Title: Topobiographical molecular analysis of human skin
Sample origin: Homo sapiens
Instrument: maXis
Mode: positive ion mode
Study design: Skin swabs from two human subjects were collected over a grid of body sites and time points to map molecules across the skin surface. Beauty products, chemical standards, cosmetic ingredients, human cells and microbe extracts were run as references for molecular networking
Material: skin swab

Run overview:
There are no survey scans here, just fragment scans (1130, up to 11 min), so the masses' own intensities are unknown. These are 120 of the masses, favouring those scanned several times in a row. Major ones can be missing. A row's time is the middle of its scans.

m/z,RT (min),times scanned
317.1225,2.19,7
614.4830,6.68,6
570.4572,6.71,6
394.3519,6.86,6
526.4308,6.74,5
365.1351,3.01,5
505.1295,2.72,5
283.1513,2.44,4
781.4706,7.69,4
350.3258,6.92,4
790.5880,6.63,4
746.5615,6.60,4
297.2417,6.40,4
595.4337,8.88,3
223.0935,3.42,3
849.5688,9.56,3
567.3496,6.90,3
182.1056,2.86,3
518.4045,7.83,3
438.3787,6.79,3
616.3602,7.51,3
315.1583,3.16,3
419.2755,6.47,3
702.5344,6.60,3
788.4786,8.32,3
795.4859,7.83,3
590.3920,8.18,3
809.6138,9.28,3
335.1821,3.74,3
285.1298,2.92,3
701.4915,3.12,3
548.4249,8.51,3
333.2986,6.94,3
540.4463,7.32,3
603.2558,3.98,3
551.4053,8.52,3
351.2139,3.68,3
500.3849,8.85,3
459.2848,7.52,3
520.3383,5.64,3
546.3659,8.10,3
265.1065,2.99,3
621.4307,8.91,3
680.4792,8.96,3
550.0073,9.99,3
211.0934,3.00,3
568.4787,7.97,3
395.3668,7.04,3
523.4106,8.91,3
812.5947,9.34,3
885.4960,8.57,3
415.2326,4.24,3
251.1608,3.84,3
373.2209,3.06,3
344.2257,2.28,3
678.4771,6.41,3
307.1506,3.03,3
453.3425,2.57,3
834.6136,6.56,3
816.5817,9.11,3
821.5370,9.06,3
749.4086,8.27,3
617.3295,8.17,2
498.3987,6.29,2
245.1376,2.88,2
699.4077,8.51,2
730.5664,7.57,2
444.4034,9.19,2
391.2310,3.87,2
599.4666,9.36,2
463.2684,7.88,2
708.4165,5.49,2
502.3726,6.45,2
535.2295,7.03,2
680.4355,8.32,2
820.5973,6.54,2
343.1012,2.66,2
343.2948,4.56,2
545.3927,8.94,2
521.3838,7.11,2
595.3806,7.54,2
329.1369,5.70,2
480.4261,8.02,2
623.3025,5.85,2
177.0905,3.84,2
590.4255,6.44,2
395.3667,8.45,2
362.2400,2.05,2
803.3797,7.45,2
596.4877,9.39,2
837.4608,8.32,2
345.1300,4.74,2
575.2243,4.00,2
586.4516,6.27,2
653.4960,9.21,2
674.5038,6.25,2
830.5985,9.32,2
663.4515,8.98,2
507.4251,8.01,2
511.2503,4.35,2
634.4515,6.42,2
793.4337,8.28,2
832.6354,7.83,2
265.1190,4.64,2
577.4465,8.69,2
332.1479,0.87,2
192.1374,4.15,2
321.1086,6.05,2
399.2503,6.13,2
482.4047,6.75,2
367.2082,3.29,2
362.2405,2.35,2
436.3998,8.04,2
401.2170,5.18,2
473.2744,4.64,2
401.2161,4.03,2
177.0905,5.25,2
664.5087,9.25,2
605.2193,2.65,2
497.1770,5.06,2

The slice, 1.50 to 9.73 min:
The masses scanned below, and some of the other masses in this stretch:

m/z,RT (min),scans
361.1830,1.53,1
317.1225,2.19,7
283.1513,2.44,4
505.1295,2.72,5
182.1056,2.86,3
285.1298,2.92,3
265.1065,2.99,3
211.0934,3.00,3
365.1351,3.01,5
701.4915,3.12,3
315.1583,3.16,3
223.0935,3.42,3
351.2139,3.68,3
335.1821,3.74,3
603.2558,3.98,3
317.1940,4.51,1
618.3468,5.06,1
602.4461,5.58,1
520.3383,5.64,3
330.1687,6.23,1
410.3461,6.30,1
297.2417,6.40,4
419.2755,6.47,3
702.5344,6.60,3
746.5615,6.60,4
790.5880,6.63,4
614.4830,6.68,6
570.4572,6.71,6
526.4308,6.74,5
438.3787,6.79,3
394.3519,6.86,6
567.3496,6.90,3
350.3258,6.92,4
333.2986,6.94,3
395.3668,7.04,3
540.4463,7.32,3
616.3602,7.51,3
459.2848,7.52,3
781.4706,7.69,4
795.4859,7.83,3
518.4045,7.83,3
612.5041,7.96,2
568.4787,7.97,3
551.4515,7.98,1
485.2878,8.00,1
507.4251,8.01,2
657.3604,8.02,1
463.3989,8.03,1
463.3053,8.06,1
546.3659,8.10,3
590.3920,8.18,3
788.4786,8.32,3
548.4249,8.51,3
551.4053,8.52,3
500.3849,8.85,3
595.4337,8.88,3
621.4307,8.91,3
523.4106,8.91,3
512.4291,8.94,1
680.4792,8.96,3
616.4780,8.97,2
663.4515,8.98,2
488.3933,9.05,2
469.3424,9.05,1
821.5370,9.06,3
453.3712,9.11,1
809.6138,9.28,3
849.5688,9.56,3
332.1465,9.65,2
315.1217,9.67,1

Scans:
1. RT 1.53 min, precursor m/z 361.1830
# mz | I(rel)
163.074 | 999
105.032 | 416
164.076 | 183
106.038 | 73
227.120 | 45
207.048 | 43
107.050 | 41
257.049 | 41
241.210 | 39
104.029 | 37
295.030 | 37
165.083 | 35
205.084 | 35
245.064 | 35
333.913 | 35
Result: Ion C20H26NO5+, likely [M+NH4]+ of C20H22O5; structure open. The selected precursor is its M+1 isotope peak. Confidence 0.72.

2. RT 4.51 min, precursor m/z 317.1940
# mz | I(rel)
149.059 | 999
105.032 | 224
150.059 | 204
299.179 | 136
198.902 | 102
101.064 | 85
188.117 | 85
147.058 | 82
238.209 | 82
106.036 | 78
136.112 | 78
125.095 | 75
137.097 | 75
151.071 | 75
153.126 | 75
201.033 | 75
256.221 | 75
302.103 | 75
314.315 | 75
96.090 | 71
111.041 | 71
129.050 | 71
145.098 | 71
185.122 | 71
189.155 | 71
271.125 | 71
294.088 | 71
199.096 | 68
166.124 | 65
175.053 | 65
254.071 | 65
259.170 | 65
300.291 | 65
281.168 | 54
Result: Ion C16H29O6+, likely [M+H]+ of C16H28O6; structure open. A better scan would help confirm this. Confidence 0.85.
Ranked candidates for C16H28O6 [M+H]+:
- O=C(O)CCCCCCCCCOC(=O)CCCCC(=O)O (in silico) 0.11
- CCCCCCCC(CC(=O)O)OC(=O)CCCCC(=O)O (in silico) 0.03
- 2-hydroxy-2-(5-hydroxynonan-5-yl)-1,3-dioxonane-4,9-dione, CCCCC(O)(CCCC)C1(O)OC(=O)CCCCC(=O)O1 0.03
- something else 0.83
Peaks:
- 105.032: C7H5O+
- 125.095: C8H13O+
- 149.059: C9H9O2+
- 153.126: C10H17O+
- 199.096: C10H15O4+

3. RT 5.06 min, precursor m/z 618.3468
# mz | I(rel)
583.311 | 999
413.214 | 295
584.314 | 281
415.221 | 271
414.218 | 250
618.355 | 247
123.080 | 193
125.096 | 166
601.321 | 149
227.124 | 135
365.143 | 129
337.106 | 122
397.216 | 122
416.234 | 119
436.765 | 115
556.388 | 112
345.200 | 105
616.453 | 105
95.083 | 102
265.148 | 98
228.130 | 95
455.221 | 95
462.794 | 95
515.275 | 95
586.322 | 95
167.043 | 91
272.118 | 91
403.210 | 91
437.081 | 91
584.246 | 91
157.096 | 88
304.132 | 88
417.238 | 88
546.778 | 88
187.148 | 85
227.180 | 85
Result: Best ion formula, uncertain: C30H52NO12+. This ion alone may not settle the call. Confidence 0.57.
Peaks:
- 123.080: C8H11O+
- 125.096: C8H13O+
- 187.148: C14H19+
- 227.180: C17H23+
- 304.132: C20H18NO2+
- 337.106: C20H17O5+
- 365.143: C15H25O10+
- 397.216: C21H33O7+
- 403.210: C16H35O11+
- 413.214: C21H33O8+
- 455.221: C23H35O9+
- 583.311: C30H47O11+
- 586.322: C29H48NO11+
- 601.321: C30H49O12+

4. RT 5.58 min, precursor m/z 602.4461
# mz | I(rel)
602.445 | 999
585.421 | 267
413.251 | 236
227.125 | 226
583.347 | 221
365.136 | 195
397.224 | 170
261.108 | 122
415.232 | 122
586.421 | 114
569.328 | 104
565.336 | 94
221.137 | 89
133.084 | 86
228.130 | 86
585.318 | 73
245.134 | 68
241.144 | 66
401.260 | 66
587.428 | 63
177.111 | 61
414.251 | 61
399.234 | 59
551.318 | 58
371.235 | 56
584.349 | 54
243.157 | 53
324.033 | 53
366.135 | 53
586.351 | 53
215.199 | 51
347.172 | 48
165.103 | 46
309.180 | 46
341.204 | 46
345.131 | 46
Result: Best ion formula, uncertain: C36H60NO6+. This ion alone may not settle the call.

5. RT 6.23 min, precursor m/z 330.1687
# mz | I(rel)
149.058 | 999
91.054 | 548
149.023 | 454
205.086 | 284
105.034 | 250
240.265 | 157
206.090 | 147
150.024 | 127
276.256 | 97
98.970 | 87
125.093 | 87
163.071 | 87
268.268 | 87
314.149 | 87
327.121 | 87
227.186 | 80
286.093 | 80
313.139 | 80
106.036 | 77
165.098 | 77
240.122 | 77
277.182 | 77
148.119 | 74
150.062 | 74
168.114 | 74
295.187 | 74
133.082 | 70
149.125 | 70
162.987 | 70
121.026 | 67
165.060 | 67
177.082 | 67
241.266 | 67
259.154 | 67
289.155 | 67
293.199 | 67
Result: Best ion formula, uncertain: C19H24NO4+. Confidence 0.66.
Peaks:
- 91.054: C7H7+
- 105.034: C7H5O+
- 121.026: C7H5O2+
- 149.023: C8H5O3+
- 149.058: C9H9O2+
- 205.086: C12H13O3+
- 240.122: C12H18NO4+
- 313.139: C19H21O4+

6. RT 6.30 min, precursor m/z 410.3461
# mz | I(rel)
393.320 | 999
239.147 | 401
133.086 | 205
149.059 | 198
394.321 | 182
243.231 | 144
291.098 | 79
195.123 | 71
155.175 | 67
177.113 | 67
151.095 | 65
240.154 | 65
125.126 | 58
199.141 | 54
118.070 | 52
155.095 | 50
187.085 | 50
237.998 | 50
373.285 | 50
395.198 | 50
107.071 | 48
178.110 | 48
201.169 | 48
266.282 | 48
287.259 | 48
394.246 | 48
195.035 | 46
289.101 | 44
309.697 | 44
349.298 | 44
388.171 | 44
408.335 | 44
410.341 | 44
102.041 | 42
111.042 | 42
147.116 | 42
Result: Ion C21H48NO6+, likely [M+NH4]+ of C21H44O6; structure open. Confidence 0.86. Likely class: Organooxygen compounds. A better scan would help confirm this.
Ranked candidates for C21H44O6 [M+NH4]+:
- 2-[2-[2-[2-(2-undecoxyethoxy)ethoxy]ethoxy]ethoxy]ethanol, CCCCCCCCCCCOCCOCCOCCOCCOCCO 0.37
- CC(C)CCCCCCCCOCCOCCOCCOCCOCCO 0.08
- CCC(C)CCCCCCCOCCOCCOCCOCCOCCO 0.05
- CCCCCCCC(C)CCOCCOCCOCCOCCOCCO 0.03
- something else 0.47
Peaks:
- 107.071: C4H11O3+
- 111.042: C6H7O2+
- 147.116: C11H15+
- 151.095: C6H15O4+
- 195.123: C8H19O5+
- 239.147: C10H23O6+
- 266.282: C18H36N+
- 393.320: C21H45O6+
- 410.341: precursor

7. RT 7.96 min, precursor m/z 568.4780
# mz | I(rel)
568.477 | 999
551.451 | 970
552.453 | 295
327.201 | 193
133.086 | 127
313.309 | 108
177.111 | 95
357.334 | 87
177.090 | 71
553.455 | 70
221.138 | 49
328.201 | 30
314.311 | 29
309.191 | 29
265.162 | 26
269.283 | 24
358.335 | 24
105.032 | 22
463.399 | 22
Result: [M+NH4]+ of C30H62O8; a weak lead is CCCCCCCCCCCCCCCCOCCOCCOCCOCCOCCOCCOCCO or something close to it. Confidence 0.52. Likely class: Organooxygen compounds.
Peaks:
- 177.090: C11H13O2+
- 327.201: C14H31O8+
- 551.451: C30H63O8+
- 568.477: precursor

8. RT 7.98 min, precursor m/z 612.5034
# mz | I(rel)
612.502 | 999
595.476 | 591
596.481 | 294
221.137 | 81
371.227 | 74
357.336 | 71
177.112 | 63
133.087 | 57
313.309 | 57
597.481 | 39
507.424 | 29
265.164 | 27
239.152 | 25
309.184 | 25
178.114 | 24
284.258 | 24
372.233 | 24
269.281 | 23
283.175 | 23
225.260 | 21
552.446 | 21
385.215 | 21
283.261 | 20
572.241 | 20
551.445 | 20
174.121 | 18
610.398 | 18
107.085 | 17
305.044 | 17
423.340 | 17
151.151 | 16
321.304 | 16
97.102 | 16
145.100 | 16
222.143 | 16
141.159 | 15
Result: [M+NH4]+ of C32H66O9; a weak lead is CCCCCCCCCCCCCCCCOCCOCCOCCOCCOCCOCCOCCOCCO or something close to it. Confidence 0.54. Likely class: Organooxygen compounds.
Peaks:
- 265.164: C12H25O6+
- 284.258: C17H34NO2+
- 313.309: C20H41O2+
- 371.227: C16H35O9+
- 507.424: C28H59O7+
- 595.476: C32H67O9+
- 612.502: precursor

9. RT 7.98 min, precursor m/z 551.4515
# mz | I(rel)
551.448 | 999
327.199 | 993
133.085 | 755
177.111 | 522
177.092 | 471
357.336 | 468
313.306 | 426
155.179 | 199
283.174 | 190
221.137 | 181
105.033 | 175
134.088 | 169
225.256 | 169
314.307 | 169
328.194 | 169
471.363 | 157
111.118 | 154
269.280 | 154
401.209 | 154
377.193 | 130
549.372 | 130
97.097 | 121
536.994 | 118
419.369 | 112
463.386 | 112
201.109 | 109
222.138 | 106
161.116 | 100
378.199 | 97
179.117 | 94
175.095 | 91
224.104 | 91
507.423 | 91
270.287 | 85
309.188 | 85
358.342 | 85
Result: Appears at about the same time as scan 7, and the two masses fit one molecule, C30H62O8, as [M+NH4]+ there and [M+H]+ here. The ion is then C30H63O8+.
Ranked candidates for C30H62O8 [M+H]+:
- CCCCCCCCCCCCCCCCOCCOCCOCCOCCOCCOCCOCCO 0.37
- CCCCCCCCC(CCCCCC)COCCOCCOCCOCCOCCOCCOCCO 0.08
- CC(C)(C)OCCCCCCCCCCCCCCOCCOCCOCCOCCOCCOCCO 0.05
- CCCCCCCCCCCCCCCCCCOC(O)COCCOCCOCCOCCOCCO 0.03
- something else 0.47
Peaks:
- 105.033: C7H5O+
- 111.118: C8H15+
- 155.179: C11H23+
- 161.116: C8H17O3+
- 175.095: C8H15O4+
- 177.092: C11H13O2+
- 201.109: C10H17O4+
- 225.256: C16H33+
- 269.280: C18H37O+
- 283.174: C12H27O7+
- 309.188: C14H29O7+
- 313.306: C20H41O2+
- 327.199: C14H31O8+
- 357.336: C22H45O3+
- 419.369: C24H51O5+
- 471.363: C27H51O6+
- 507.423: C28H59O7+
- 551.448: precursor

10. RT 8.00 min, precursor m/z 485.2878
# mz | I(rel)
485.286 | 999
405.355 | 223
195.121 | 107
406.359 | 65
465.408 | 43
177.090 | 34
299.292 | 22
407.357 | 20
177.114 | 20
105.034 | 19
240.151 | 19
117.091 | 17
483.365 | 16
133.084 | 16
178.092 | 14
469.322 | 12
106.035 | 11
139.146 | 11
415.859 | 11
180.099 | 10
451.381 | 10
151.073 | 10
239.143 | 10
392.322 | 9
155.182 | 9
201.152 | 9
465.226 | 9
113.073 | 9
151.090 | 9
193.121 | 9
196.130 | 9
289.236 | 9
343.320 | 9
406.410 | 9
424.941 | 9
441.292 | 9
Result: The ion is C27H42NaO6+. This ion alone may not settle the call.

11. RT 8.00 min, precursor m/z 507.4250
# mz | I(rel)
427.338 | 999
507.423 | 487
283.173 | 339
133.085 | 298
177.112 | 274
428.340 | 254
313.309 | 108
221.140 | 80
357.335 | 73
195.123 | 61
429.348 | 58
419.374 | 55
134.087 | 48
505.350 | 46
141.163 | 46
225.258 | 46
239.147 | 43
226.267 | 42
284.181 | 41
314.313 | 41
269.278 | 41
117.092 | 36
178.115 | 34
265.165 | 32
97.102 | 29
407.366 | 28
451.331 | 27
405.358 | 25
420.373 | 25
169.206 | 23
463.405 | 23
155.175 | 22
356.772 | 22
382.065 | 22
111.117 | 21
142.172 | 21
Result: Best ion formula, uncertain: C28H59O7+. Confidence 0.56.
Ranked candidates for C28H58O7 [M+H]+:
- CCCCCCCCCCCCCCCCOCCOCCOCCOCCOCCOCCO 0.37
- something else 0.63
Peaks:
- 141.163: C10H21+
- 195.123: C8H19O5+
- 225.258: C16H33+
- 239.147: C10H23O6+
- 283.173: C12H27O7+
- 313.309: C20H41O2+
- 357.335: C22H45O3+
- 419.374: C24H51O5+
- 427.338: C25H47O5+
- 507.423: precursor

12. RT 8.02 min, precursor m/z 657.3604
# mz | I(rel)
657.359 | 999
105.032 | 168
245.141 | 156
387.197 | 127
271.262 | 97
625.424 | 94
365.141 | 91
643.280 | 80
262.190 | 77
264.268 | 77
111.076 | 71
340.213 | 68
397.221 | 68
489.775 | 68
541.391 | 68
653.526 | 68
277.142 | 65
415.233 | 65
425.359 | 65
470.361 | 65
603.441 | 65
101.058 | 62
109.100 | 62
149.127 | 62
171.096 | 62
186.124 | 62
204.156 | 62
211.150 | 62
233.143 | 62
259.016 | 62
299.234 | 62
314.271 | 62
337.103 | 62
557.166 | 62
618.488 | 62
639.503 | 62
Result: Ion C35H54NaO10+, likely [M+Na]+ of C35H54O10; structure open. Confidence 0.90. Likely class: Benzene and substituted derivatives. This ion alone may not settle the call.
Peaks:
- 101.058: C5H9O2+
- 109.100: C8H13+
- 111.076: C5H12NaO+
- 271.262: C17H35O2+
- 657.359: precursor

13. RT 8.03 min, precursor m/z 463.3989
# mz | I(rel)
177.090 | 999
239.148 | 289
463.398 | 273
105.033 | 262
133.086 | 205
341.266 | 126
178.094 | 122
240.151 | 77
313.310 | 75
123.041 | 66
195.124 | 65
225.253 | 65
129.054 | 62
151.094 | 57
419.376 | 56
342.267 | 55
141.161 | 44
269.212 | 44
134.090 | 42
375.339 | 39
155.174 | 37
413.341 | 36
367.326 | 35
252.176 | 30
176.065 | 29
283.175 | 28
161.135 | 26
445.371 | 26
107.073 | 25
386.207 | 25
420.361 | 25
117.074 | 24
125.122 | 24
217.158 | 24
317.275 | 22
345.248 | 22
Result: Best ion formula, uncertain: C26H55O6+.

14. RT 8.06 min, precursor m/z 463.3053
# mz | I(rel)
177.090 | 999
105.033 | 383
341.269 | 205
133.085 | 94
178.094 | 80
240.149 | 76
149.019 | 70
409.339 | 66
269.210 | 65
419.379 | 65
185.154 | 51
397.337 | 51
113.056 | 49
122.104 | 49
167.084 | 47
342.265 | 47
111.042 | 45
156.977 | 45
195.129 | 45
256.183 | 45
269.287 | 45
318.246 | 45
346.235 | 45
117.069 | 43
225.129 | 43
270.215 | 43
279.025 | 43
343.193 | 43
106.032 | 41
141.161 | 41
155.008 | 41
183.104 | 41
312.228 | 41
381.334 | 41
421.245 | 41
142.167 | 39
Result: Ion C27H43O6+, likely [M+H]+ of C27H42O6; structure open. A better scan would help confirm this. Confidence 0.86.
Peaks:
- 105.033: C7H5O+
- 111.042: C6H7O2+
- 117.069: C9H9+
- 167.084: C13H11+
- 177.090: C11H13O2+
- 185.154: C11H21O2+
- 225.129: C16H17O+
- 269.210: C16H29O3+
- 341.269: C20H37O4+

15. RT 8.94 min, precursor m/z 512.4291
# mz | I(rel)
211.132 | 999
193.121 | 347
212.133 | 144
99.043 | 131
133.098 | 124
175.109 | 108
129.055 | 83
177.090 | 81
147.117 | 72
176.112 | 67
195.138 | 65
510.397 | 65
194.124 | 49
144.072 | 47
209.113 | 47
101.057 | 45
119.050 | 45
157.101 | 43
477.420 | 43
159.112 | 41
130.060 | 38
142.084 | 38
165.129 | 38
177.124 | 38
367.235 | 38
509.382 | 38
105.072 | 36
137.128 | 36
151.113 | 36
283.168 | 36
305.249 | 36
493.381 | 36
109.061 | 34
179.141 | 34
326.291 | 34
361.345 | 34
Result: Best ion formula, uncertain: C30H58NO5+. Confidence 0.57.
Peaks:
- 99.043: C5H7O2+
- 129.055: C6H9O3+
- 147.117: C11H15+
- 157.101: C12H13+
- 175.109: C12H15O+
- 177.090: C11H13O2+
- 193.121: C12H17O2+
- 195.138: C12H19O2+
- 211.132: C12H19O3+

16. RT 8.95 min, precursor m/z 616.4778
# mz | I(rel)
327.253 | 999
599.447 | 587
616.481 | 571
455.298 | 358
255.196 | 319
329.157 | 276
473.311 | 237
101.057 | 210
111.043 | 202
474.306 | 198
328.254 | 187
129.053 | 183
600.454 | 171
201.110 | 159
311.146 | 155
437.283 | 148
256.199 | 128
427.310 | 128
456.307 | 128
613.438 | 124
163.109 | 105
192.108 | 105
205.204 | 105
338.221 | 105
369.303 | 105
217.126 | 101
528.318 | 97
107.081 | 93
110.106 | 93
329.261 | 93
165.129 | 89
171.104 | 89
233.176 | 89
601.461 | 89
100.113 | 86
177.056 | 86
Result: The ion is C34H66NO8+. Confidence 0.97. Likely class: Fatty Acyls. A better scan would help confirm this.
Peaks:
- 101.057: C5H9O2+
- 111.043: C6H7O2+
- 129.053: C6H9O3+
- 163.109: C11H15O+
- 201.110: C10H17O4+
- 311.146: C16H23O6+
- 327.253: C19H35O4+
- 329.157: C16H25O7+
- 473.311: C25H45O8+
- 474.306: C24H44NO8+
- 599.447: C34H63O8+
- 616.481: precursor

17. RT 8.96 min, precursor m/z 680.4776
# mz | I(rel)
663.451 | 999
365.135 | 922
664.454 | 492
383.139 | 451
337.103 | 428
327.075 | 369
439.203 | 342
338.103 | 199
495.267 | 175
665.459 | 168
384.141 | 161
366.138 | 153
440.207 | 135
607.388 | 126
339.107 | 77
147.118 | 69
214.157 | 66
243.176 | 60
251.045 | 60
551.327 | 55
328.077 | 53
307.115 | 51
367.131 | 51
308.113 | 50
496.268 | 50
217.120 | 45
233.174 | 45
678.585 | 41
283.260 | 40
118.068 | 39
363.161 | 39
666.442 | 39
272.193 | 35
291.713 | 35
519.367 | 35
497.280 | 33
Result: [M+NH4]+ of C42H63O4P, probably Tris(2,4-di-tert-butylphenyl)phosphate, CC(C)(C)c1ccc(OP(=O)(Oc2ccc(C(C)(C)C)cc2C(C)(C)C)Oc2ccc(C(C)(C)C)cc2C(C)(C)C)c(C(C)(C)C)c1. Confidence 0.81.
Ranked candidates for C42H63O4P [M+NH4]+:
- Tris(2,4-di-tert-butylphenyl)phosphate, CC(C)(C)c1ccc(OP(=O)(Oc2ccc(C(C)(C)C)cc2C(C)(C)C)Oc2ccc(C(C)(C)C)cc2C(C)(C)C)c(C(C)(C)C)c1 0.81
- something else 0.19
Peaks:
- 214.157: C15H20N+
- 243.176: C17H23O+
- 383.139: C22H24O4P+
- 439.203: C26H32O4P+
- 495.267: C30H40O4P+
- 551.327: C34H48O4P+
- 607.388: C38H56O4P+
- 663.451: C42H64O4P+

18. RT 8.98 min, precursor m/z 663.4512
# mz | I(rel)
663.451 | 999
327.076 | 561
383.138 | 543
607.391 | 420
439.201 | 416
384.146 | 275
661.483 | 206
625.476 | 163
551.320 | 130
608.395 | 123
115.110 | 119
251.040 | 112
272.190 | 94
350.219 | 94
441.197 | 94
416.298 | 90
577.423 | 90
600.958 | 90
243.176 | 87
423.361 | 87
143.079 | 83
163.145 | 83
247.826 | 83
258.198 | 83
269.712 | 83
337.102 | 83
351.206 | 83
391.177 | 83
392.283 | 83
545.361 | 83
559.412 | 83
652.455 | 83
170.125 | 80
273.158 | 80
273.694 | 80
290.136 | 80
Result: Appears at about the same time as scan 17, and together they fit one molecule, C42H63O4P, as [M+NH4]+ there and [M+H]+ here. The ion is then C42H64O4P+.
Ranked candidates for C42H63O4P [M+H]+:
- Tris(2,4-di-tert-butylphenyl)phosphate, CC(C)(C)c1ccc(OP(=O)(Oc2ccc(C(C)(C)C)cc2C(C)(C)C)Oc2ccc(C(C)(C)C)cc2C(C)(C)C)c(C(C)(C)C)c1 0.15
- something else 0.85
Peaks:
- 115.110: C7H15O+
- 273.158: C14H26O3P+
- 383.138: C22H24O4P+
- 439.201: C26H32O4P+
- 551.320: C34H48O4P+
- 607.391: C38H56O4P+
- 663.451: precursor

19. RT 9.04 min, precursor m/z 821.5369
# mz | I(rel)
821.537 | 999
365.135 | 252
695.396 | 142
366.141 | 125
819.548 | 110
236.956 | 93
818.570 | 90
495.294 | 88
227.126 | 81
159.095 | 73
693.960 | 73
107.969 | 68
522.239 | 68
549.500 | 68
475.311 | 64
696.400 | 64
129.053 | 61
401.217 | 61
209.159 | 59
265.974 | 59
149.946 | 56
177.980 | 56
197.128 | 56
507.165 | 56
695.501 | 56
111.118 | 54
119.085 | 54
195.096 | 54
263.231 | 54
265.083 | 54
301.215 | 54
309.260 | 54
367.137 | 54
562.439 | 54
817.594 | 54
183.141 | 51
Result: Best ion formula, uncertain: C44H78NaO12+. This ion alone may not settle the call. Confidence 0.72.
Peaks:
- 111.118: C8H15+
- 119.085: C9H11+
- 195.096: C9H16NaO3+
- 263.231: C16H32NaO+
- 695.396: C35H60NaO12+
- 821.537: precursor

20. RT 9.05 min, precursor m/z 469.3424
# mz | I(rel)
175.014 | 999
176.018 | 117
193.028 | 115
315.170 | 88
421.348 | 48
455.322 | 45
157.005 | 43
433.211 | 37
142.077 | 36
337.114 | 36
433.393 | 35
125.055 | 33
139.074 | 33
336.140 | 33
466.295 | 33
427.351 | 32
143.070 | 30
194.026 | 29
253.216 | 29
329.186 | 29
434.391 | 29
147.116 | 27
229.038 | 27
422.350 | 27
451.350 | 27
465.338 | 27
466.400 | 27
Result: Ion C27H50O4P+, likely [M+H]+ of C27H49O4P; structure open. Confidence 0.77.
Ranked candidates for C27H49O4P [M+H]+:
- CC(C)CCCCCCCCOP(=O)(OCCCCCCCC(C)C)Oc1ccccc1 (in silico) 0.13
- CCCCCCCCCCCOP(=O)(OCCCCCCCCCC)Oc1ccccc1 (in silico) 0.06
- something else 0.81
Peaks:
- 157.005: C6H6O3P+
- 175.014: C6H8O4P+
- 315.170: C16H28O4P+
- 455.322: C26H48O4P+

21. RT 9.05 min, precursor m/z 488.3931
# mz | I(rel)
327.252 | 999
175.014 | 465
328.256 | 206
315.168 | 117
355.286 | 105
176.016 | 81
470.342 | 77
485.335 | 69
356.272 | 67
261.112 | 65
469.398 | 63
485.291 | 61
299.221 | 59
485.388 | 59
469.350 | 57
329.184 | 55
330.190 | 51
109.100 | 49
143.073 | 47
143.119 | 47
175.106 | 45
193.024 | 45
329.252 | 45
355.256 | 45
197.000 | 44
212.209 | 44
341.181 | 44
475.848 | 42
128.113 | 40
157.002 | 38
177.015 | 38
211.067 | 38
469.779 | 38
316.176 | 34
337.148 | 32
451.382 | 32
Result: Best ion formula, uncertain: C27H54NO6+.
Peaks:
- 109.100: C8H13+
- 299.221: C17H31O4+
- 327.252: C19H35O4+

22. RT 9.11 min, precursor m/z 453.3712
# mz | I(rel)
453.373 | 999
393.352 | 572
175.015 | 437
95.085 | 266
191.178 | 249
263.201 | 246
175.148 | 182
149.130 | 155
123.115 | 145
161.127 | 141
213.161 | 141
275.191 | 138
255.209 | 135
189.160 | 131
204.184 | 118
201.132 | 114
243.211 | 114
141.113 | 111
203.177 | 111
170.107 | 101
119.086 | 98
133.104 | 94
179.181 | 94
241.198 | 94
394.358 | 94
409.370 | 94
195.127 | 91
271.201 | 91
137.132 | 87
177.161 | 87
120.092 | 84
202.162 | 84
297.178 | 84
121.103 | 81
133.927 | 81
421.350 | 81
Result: Best ion formula, uncertain: C31H49O2+. Confidence 0.87.
Peaks:
- 95.085: C7H11+
- 119.086: C9H11+
- 123.115: C9H15+
- 137.132: C10H17+
- 149.130: C11H17+
- 175.148: C13H19+
- 177.161: C13H21+
- 191.178: C14H23+
- 203.177: C15H23+
- 213.161: C16H21+
- 243.211: C18H27+
- 255.209: C19H27+
- 263.201: C17H27O2+
- 271.201: C19H27O+
- 393.352: C29H45+
- 453.373: precursor

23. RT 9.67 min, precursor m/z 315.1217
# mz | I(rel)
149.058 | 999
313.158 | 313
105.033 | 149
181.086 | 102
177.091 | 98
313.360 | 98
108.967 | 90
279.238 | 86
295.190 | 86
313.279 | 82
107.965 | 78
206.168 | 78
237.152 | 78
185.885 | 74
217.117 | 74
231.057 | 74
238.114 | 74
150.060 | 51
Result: [M+H]+ of C18H18O5; best candidate, uncertain: Diethylene glycol dibenzoate, O=C(OCCOCCOC(=O)c1ccccc1)c1ccccc1. A better scan would help confirm this. Confidence 0.68.
Ranked candidates for C18H18O5 [M+H]+:
- Diethylene glycol dibenzoate, O=C(OCCOCCOC(=O)c1ccccc1)c1ccccc1 0.68
- something else 0.32
Peaks:
- 105.033: C7H5O+
- 149.058: C9H9O2+
- 177.091: C11H13O2+
- 181.086: C10H13O3+

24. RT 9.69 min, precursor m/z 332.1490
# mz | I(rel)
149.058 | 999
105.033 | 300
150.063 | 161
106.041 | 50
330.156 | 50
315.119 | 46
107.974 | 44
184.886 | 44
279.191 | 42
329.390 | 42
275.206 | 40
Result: Comes out with scan 23, and the two masses fit one molecule, C18H18O5, as [M+H]+ there and [M+NH4]+ here. [M+NH4]+ of C18H18O5; probably Diethylene glycol dibenzoate, O=C(OCCOCCOC(=O)c1ccccc1)c1ccccc1 or a near isomer. Confidence 0.87. Likely class: Benzene and substituted derivatives.
Ranked candidates for C18H18O5 [M+NH4]+:
- Diethylene glycol dibenzoate, O=C(OCCOCCOC(=O)c1ccccc1)c1ccccc1 0.48
- something else 0.52
Peaks:
- 105.033: C7H5O+
- 149.058: C9H9O2+
- 315.119: C18H19O5+

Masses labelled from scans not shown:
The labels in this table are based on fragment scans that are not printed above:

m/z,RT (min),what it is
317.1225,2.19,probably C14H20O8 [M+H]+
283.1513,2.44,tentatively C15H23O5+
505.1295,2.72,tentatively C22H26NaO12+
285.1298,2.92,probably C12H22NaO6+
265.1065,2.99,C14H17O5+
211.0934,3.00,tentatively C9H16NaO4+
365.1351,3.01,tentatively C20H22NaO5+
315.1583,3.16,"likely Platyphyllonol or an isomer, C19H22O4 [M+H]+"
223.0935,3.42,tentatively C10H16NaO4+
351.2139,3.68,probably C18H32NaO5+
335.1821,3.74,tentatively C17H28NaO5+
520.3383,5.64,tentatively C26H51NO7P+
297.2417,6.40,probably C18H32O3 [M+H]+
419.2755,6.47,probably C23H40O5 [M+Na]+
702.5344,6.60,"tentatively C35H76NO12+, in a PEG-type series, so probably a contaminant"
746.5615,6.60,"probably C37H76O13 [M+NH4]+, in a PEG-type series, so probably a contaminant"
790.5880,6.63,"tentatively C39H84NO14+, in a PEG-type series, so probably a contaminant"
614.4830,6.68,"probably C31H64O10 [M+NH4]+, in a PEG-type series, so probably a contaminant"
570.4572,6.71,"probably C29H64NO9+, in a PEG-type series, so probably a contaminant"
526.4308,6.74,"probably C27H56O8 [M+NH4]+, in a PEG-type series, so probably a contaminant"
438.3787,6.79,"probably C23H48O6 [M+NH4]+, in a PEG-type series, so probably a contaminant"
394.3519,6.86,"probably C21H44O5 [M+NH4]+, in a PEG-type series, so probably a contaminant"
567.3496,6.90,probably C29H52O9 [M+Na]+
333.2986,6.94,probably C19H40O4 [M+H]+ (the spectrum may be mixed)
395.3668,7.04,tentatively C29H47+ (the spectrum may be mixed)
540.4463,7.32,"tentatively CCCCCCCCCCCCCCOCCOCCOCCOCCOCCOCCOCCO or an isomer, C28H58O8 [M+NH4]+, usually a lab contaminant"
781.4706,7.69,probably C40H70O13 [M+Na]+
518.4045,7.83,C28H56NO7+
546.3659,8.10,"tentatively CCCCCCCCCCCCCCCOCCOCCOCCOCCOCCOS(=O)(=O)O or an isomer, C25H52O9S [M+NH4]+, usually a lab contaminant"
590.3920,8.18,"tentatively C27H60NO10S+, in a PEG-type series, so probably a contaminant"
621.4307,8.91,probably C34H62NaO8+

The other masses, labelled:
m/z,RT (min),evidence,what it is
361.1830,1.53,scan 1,perhaps an isotope peak of C20H26NO5+
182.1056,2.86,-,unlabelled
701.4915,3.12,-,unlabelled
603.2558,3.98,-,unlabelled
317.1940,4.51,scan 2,probably C16H28O6 [M+H]+
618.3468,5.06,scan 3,tentatively C30H52NO12+
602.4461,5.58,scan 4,"tentatively C36H60NO6+, in a PEG-type series, so probably a contaminant"
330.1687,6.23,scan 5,tentatively C19H24NO4+
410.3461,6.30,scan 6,"probably C21H44O6 [M+NH4]+, in a PEG-type series, so probably a contaminant"
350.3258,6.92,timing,probably [M+NH4]+ of the molecule that gives 333.2986 (C19H40O4)
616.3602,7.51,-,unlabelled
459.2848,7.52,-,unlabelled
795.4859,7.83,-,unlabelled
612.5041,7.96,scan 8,"tentatively CCCCCCCCCCCCCCCCOCCOCCOCCOCCOCCOCCOCCOCCO or an isomer, C32H66O9 [M+NH4]+, usually a lab contaminant"
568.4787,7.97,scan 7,"tentatively CCCCCCCCCCCCCCCCOCCOCCOCCOCCOCCOCCOCCO or an isomer, C30H62O8 [M+NH4]+, usually a lab contaminant"
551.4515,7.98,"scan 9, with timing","probably [M+H]+ of the molecule that gives 568.4787 (tentatively CCCCCCCCCCCCCCCCOCCOCCOCCOCCOCCOCCOCCO or an isomer), usually a lab contaminant"
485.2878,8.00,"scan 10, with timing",probably [M+Na]+ of the molecule that gives 463.3053 (C27H42O6)
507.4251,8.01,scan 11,"tentatively C28H59O7+, in a PEG-type series, so probably a contaminant"
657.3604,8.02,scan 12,probably C35H54O10 [M+Na]+
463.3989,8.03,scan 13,"tentatively C26H55O6+, in a PEG-type series, so probably a contaminant"
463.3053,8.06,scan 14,probably C27H42O6 [M+H]+
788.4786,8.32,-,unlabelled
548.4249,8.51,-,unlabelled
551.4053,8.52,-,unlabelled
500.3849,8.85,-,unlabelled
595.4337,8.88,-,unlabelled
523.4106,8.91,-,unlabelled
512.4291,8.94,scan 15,tentatively C30H58NO5+
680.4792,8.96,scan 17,"likely Tris(2,4-di-tert-butylphenyl)phosphate, C42H63O4P [M+NH4]+, usually a lab contaminant"
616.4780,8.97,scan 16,probably C34H66NO8+
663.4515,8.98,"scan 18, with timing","probably [M+H]+ of the molecule that gives 680.4792 (likely Tris(2,4-di-tert-butylphenyl)phosphate), usually a lab contaminant"
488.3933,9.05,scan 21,tentatively C27H54NO6+
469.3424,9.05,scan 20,probably C27H49O4P [M+H]+
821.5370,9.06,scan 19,tentatively C44H78NaO12+
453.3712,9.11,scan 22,tentatively C31H49O2+
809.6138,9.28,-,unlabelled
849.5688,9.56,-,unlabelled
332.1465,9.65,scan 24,"likely Diethylene glycol dibenzoate or an isomer, C18H18O5 [M+NH4]+, usually a lab contaminant"
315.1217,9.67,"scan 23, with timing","probably [M+H]+ of the molecule that gives 332.1465 (likely Diethylene glycol dibenzoate or an isomer), usually a lab contaminant"

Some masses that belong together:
- At 6.94 min, 2 masses probably come from one molecule, C19H40O4: 333.2986 [M+H]+ and 350.3258 [M+NH4]+.
- At 7.97 min, 2 masses probably come from one molecule, tentatively CCCCCCCCCCCCCCCCOCCOCCOCCOCCOCCOCCOCCO or an isomer (C30H62O8), usually a lab contaminant: 568.4787 [M+NH4]+ and 551.4515 [M+H]+.
- At 8.06 min, 2 masses probably come from one molecule, C27H42O6: 463.3053 [M+H]+ and 485.2878 [M+Na]+.
- At 8.96 min, 2 masses probably come from one molecule, likely Tris(2,4-di-tert-butylphenyl)phosphate (C42H63O4P), usually a lab contaminant: 680.4792 [M+NH4]+ and 663.4515 [M+H]+.
- At 9.65 min, 2 masses probably come from one molecule, likely Diethylene glycol dibenzoate or an isomer (C18H18O5), usually a lab contaminant: 332.1465 [M+NH4]+ and 315.1217 [M+H]+.